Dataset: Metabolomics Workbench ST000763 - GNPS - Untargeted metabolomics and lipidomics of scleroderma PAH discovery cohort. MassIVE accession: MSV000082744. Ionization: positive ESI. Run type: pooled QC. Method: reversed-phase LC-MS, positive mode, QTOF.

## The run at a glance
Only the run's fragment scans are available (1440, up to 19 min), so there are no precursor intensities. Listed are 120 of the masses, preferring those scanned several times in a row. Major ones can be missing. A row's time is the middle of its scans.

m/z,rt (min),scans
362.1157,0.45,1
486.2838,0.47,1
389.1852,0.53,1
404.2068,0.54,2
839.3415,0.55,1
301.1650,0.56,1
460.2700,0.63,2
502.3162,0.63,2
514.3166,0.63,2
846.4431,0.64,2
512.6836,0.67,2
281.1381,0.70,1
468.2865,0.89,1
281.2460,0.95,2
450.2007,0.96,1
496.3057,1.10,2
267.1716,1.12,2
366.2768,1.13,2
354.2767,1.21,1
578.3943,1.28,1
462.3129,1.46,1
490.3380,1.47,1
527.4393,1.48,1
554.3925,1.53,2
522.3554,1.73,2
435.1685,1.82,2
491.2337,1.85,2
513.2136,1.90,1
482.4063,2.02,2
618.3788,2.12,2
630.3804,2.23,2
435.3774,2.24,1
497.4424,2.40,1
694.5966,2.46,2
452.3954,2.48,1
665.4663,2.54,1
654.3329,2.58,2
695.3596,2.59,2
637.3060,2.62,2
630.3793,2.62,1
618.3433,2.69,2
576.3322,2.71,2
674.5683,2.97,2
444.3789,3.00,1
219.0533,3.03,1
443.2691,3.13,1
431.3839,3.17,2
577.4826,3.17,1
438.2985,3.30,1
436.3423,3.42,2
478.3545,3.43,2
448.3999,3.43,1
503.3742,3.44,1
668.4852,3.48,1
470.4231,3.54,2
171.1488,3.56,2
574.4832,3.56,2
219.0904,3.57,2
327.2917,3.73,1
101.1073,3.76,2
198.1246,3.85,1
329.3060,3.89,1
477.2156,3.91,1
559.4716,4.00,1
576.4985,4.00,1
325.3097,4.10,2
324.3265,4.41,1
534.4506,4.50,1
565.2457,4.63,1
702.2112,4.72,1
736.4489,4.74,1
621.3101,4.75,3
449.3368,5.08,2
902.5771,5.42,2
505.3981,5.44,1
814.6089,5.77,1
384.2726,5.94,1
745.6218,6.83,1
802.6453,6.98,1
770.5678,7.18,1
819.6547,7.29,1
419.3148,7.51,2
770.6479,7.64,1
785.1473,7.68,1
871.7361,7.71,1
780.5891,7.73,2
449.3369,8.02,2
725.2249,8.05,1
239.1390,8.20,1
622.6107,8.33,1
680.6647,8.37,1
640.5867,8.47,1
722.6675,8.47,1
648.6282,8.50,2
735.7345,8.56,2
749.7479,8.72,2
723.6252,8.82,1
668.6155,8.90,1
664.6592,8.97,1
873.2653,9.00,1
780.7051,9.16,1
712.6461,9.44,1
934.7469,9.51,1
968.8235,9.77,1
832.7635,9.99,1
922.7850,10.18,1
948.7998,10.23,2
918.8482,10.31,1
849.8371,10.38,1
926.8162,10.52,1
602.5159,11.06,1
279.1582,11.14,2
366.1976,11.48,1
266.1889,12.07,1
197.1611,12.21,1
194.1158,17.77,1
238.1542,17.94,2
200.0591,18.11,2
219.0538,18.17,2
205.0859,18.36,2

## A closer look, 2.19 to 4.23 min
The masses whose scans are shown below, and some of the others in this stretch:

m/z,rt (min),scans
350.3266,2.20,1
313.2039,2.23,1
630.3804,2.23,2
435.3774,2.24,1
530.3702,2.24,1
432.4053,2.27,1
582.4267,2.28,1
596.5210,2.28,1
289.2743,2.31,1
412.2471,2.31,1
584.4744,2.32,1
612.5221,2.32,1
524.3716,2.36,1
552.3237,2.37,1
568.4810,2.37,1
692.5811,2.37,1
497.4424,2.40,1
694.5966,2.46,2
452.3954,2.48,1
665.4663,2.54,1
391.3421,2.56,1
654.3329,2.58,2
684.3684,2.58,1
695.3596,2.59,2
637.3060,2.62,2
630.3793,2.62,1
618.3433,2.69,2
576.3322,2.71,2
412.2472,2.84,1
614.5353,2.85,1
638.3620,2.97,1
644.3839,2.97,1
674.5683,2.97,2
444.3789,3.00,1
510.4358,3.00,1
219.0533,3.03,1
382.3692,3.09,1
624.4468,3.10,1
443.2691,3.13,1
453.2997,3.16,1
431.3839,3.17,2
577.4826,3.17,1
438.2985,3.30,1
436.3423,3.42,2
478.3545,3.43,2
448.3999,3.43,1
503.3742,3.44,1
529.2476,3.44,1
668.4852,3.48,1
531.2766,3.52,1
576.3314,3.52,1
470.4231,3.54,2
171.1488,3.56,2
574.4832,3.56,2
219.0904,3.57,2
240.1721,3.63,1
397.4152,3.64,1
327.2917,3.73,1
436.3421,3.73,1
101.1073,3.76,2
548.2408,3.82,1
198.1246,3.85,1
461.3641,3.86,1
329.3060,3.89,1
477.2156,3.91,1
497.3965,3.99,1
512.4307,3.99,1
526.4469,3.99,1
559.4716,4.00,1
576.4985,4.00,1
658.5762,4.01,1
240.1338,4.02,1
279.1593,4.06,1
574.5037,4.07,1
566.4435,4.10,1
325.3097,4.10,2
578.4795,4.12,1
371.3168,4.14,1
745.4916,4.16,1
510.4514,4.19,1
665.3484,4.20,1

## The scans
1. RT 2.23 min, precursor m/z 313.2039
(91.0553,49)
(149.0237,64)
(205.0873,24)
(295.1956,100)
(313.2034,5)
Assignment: Neutral losses: H2O to 295.1956. By mass alone: 91.0553 C7H7+. Commonly read as 91.0553 (benzyl or tropylium), though other structures fit. Formula: undetermined. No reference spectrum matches.

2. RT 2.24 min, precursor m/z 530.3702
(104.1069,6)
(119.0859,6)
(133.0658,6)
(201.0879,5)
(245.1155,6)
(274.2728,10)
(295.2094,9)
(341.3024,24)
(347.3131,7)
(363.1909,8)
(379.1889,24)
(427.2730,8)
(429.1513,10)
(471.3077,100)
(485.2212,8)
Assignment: By mass alone: 119.0859 C9H11+, 104.1069 C5H14NO+. Formula: undetermined. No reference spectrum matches.

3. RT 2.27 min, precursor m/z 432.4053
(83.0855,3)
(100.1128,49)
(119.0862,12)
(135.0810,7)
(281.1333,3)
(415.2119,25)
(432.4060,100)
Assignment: Fragments: 135.0810 C9H11O+, 119.0862 C9H11+, 100.1128 C6H14N+, 83.0855 C6H11+. Tentative composition C25H54NO4+.

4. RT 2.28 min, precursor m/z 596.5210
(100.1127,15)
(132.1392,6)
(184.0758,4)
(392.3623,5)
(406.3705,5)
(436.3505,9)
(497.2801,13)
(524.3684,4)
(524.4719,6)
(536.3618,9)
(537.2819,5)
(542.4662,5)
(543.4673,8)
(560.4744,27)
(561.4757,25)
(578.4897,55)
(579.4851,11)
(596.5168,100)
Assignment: By mass alone: 132.1392 C7H18NO+, 100.1127 C6H14N+. Formula: undetermined. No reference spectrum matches.

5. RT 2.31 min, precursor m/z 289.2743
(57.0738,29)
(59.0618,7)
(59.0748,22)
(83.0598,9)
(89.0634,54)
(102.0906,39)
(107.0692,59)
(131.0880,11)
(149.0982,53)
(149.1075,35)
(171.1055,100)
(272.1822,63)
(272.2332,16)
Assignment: Tentative composition C17H37O3+. A better scan would help confirm this.

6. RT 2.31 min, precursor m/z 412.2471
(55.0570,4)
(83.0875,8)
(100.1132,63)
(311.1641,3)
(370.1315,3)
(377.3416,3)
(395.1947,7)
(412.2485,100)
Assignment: By mass alone: 100.1132 C6H14N+. Tentative formulas, best first: C25H34NO4+, score 0.29. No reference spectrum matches.

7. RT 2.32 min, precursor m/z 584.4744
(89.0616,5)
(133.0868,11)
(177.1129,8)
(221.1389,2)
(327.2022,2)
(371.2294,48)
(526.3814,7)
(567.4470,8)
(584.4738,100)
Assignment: Neutral losses: NH3 to 567.4470. Fragment formulas: 371.2294 C16H35O9+, 133.0868 C6H13O3+. [M+NH4]+ of C30H62O9; a weak lead is CCCCCCCCCCCCCCOCCOCCOCCOCCOCCOCCOCCOCCO or something close to it. Likely class: Organooxygen compounds.
Possible structures for C30H62O9 [M+NH4]+ (probability): CCCCCCCCCCCCCCOCCOCCOCCOCCOCCOCCOCCOCCO: 0.39; CCCCCCCCCCCCC(C)OCCOCCOCCOCCOCCOCCOCCOCCO (in silico): 0.05; none of these: 0.56

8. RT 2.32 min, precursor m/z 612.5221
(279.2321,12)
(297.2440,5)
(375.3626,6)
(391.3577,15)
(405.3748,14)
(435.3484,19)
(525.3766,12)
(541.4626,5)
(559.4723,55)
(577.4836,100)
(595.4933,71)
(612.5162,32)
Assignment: Neutral losses: H2O + NH3 to 577.4836. Assigned ions: 595.4933 C36H67O6+, 577.4836 C36H65O5+, 559.4723 C36H63O4+. Likely formula C36H66O6 ([M+NH4]+, ion C36H70NO6+).

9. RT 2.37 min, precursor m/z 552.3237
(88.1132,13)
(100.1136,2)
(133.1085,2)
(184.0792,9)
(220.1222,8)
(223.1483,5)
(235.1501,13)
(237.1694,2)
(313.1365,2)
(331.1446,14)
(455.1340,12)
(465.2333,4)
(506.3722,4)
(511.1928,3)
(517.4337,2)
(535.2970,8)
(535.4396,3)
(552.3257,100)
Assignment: Level 4: C24H42N9O6+.

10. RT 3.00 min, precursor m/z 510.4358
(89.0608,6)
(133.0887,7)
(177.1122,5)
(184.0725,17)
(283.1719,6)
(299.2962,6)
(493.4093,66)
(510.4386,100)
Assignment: Likely formula C27H56O7 ([M+NH4]+, ion C27H60NO7+). Likely class: Organooxygen compounds.
Possible structures for C27H56O7 [M+NH4]+ (probability): CCCCCCCCCCCCCCCOCCOCCOCCOCCOCCOCCO: 0.51; none of these: 0.49

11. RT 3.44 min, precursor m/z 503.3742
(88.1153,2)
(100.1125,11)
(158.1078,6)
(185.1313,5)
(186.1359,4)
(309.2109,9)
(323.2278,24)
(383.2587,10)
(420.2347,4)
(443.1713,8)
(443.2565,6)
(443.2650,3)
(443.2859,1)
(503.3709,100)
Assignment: Tentative composition C29H52NaO5+. This ion alone may not settle the call.

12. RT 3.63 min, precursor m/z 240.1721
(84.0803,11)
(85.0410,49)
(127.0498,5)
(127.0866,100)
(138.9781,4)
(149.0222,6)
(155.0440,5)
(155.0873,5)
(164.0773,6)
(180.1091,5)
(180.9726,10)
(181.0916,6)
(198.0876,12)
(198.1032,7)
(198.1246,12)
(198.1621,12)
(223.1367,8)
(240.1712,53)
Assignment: Neutral losses: C2H2O to 198.1621, C3H6 to 198.1246. By mass alone: 85.0410 C3H5N2O+, 84.0803 C5H10N+. Formula: undetermined. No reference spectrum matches.

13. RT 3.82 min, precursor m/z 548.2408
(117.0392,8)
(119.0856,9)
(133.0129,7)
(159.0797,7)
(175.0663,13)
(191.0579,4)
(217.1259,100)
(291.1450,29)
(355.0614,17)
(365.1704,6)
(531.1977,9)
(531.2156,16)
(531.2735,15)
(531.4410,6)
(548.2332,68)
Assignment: Neutral losses: NH3 to 531.2156. By mass alone: 119.0856 C9H11+. Formula: undetermined. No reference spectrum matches.

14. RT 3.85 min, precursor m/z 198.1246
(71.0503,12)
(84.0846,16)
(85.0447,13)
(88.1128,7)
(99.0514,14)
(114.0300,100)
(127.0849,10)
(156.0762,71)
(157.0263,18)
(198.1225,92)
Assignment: Tentative composition C9H16N3O2+. This spectrum alone may not be enough to confirm it.

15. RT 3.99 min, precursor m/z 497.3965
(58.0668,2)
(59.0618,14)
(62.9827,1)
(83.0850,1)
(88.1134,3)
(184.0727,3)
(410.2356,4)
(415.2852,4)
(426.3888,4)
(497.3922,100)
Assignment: By mass alone: 88.1134 C5H14N+, 83.0850 C6H11+. Formula: undetermined. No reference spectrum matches.

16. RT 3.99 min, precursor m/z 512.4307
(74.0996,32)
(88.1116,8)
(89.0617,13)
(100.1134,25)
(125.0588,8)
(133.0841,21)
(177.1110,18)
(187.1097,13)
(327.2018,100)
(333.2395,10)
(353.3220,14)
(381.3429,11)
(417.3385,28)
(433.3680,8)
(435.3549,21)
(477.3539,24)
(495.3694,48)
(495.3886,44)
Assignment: By mass alone: 100.1134 C6H14N+, 88.1116 C5H14N+. Formula: undetermined. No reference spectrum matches.

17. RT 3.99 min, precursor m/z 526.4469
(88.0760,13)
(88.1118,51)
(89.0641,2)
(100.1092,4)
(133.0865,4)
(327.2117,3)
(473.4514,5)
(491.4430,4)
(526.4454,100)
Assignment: Tentative formulas, best first: C31H60NO5+, score 0.53. If C31H60NO5+: peaks explained: 88.1118 C5H14N+, 88.0760 C4H10NO+. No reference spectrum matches.

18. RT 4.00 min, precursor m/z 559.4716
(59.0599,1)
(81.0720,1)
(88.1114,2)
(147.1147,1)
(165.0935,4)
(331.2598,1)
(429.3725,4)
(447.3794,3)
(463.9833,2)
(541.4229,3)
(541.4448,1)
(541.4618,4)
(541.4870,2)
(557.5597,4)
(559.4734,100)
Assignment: Neutral losses: H2O to 541.4618. Ion formula C36H63O4+; adduct and structure open. This ion alone may not settle the call.

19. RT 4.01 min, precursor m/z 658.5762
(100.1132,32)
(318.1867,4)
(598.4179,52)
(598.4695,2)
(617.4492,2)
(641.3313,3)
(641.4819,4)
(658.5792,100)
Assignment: Tentative composition C42H76NO4+. A better scan would help confirm this.

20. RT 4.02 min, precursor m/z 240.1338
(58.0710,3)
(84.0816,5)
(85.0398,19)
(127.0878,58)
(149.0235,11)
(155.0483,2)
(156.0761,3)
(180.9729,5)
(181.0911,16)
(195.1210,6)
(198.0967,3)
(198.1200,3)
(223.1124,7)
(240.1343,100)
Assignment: By mass alone: 127.0878 C6H11N2O+, 85.0398 C3H5N2O+, 84.0816 C5H10N+. Formula: undetermined. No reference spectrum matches.

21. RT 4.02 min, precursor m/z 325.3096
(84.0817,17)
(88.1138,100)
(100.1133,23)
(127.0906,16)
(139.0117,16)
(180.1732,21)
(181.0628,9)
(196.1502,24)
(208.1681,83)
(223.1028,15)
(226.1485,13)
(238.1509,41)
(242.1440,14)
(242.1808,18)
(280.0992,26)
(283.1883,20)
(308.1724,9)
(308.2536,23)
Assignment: By mass alone: 100.1133 C6H14N+, 84.0817 C5H10N+. Commonly read as 84.0817 (lysine or pipecolate immonium), though other structures fit. Formula: undetermined. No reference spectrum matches.

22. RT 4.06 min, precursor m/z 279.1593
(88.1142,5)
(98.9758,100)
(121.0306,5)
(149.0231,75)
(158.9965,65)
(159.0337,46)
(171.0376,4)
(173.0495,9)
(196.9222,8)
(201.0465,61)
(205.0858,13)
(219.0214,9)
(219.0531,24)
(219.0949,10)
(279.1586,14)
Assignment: Reads as calcium adduct ion (CaC10H27N2O4+).

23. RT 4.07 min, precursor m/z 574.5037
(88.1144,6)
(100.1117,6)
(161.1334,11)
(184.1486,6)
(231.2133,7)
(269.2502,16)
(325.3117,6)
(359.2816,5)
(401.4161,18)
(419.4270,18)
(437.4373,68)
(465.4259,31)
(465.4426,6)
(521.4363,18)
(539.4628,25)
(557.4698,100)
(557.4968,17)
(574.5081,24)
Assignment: By mass alone: 161.1334 C12H17+, 100.1117 C6H14N+. Formula: undetermined. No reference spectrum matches.

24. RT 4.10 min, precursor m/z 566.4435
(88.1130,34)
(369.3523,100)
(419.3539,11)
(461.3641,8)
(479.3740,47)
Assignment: Assigned ions: 479.3740 C29H51O5+, 461.3641 C29H49O4+, 419.3539 C27H47O3+, 369.3523 C27H45+. Ion formula C33H60NO6+; adduct and structure open. Likely class: Steroids and steroid derivatives.

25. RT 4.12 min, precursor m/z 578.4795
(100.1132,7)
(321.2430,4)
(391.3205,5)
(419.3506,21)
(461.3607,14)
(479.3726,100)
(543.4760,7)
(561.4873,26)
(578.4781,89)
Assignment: By mass alone: 100.1132 C6H14N+. Tentative formulas, best first: C35H64NO5+, score 0.38. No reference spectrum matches.

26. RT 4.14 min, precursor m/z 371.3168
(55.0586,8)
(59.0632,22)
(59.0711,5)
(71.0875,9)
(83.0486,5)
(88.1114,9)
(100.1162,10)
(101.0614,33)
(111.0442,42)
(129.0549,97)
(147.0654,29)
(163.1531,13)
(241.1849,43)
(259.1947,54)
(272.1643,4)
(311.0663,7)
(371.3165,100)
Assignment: Ion formula C22H43O4+; adduct and structure open. A better scan would help confirm this.

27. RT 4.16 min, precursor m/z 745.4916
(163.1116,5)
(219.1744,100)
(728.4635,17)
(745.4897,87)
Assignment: Neutral losses: NH3 to 728.4635. [M+NH4]+ of C44H61N3O6; best candidate, uncertain: CC(C)(C)c1cc(Cn2c(=O)n(Cc3cc(C(C)(C)C)c(O)c(C(C)(C)C)c3)c(=O)n(Cc3cc(C(C)(C)C)c(O)c(C(C)(C)C)c3)c2=O)ccc1O. Likely class: Benzene and substituted derivatives.
Possible structures for C44H61N3O6 [M+NH4]+ (probability): CC(C)(C)c1cc(Cn2c(=O)n(Cc3cc(C(C)(C)C)c(O)c(C(C)(C)C)c3)c(=O)n(Cc3cc(C(C)(C)C)c(O)c(C(C)(C)C)c3)c2=O)ccc1O: 0.67; none of these: 0.33

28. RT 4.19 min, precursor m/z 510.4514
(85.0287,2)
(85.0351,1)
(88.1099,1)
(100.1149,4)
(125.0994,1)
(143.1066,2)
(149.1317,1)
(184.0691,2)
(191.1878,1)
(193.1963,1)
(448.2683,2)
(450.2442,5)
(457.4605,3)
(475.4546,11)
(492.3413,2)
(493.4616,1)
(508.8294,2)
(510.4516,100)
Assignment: By mass alone: 85.0287 C4H5O2+. Formula: undetermined. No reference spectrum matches.

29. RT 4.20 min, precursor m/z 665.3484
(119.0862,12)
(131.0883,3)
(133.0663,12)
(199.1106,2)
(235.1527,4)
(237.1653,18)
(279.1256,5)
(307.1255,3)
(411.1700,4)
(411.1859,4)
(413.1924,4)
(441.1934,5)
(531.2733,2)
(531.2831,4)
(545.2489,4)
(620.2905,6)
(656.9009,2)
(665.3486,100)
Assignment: Neutral losses: C2H7N to 620.2905. By mass alone: 119.0862 C9H11+. Formula: undetermined. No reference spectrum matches.

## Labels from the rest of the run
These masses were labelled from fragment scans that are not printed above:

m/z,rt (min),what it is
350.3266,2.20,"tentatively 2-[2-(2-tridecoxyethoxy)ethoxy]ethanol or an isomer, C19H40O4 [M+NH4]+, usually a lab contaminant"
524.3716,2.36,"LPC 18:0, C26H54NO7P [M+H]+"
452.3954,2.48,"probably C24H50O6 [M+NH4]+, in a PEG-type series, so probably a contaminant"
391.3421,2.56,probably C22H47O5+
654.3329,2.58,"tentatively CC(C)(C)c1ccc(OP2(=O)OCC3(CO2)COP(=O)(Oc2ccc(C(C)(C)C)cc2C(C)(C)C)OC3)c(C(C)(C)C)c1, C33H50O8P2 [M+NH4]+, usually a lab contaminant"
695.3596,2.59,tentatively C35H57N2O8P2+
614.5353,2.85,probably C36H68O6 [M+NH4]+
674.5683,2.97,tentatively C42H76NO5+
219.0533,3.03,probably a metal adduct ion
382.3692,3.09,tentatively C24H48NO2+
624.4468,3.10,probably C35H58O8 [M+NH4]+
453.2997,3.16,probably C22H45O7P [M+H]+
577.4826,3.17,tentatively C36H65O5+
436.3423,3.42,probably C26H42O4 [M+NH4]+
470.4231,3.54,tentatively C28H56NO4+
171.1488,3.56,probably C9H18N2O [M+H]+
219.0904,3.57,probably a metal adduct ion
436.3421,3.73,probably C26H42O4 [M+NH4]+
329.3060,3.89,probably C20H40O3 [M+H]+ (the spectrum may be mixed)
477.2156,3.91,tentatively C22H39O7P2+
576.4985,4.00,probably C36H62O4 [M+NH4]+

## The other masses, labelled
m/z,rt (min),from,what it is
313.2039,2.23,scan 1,unknown
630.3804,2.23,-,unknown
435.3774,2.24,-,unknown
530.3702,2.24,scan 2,unknown
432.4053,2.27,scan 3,tentatively C25H54NO4+
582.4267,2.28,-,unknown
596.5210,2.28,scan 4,unknown
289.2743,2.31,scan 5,tentatively C17H37O3+
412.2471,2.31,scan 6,unknown
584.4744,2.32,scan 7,"tentatively CCCCCCCCCCCCCCOCCOCCOCCOCCOCCOCCOCCOCCO or an isomer, C30H62O9 [M+NH4]+, usually a lab contaminant"
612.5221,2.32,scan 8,probably C36H66O6 [M+NH4]+
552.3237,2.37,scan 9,C24H42N9O6+
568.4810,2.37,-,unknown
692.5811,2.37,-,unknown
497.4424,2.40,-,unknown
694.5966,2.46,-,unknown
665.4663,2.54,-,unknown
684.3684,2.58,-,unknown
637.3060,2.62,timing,"probably [M+H]+ of the molecule that gives 654.3329 (C33H50O8P2), usually a lab contaminant"
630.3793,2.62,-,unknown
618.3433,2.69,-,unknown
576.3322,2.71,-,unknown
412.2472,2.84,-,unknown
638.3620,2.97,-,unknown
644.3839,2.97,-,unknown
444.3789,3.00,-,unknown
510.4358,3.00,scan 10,probably C27H56O7 [M+NH4]+
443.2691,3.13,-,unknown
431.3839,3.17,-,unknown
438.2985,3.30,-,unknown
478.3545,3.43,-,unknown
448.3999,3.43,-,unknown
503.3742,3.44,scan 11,tentatively C29H52NaO5+
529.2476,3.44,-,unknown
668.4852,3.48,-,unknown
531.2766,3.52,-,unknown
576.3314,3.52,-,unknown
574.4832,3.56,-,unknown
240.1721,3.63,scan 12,unknown
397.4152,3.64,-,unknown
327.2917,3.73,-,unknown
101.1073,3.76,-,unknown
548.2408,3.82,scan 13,unknown
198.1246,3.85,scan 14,tentatively C9H16N3O2+
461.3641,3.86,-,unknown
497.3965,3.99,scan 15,unknown
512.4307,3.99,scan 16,unknown
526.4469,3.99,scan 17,unknown
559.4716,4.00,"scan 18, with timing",probably [M+H]+ of the molecule that gives 576.4985 (C36H62O4)
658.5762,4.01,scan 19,tentatively C42H76NO4+
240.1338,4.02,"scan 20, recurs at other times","unknown (perhaps background, or a peak's tail)"
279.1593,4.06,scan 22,probably a calcium adduct ion
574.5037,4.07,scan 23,unknown
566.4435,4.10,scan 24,C33H60NO6+
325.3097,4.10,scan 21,unknown
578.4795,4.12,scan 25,unknown
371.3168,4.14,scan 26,probably C22H43O4+
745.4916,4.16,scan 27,"tentatively CC(C)(C)c1cc(Cn2c(=O)n(Cc3cc(C(C)(C)C)c(O)c(C(C)(C)C)c3)c(=O)n(Cc3cc(C(C)(C)C)c(O)c(C(C)(C)C)c3)c2=O)ccc1O, C44H61N3O6 [M+NH4]+, usually a lab contaminant"
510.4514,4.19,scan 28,unknown
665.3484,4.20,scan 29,unknown

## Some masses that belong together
- At 2.58 min, 2 masses probably come from one molecule, tentatively CC(C)(C)c1ccc(OP2(=O)OCC3(CO2)COP(=O)(Oc2ccc(C(C)(C)C)cc2C(C)(C)C)OC3)c(C(C)(C)C)c1 (C33H50O8P2), usually a lab contaminant: 654.3329 [M+NH4]+ and 637.3060 [M+H]+.
- At 4.00 min, 2 masses probably come from one molecule, C36H62O4: 576.4985 [M+NH4]+ and 559.4716 [M+H]+.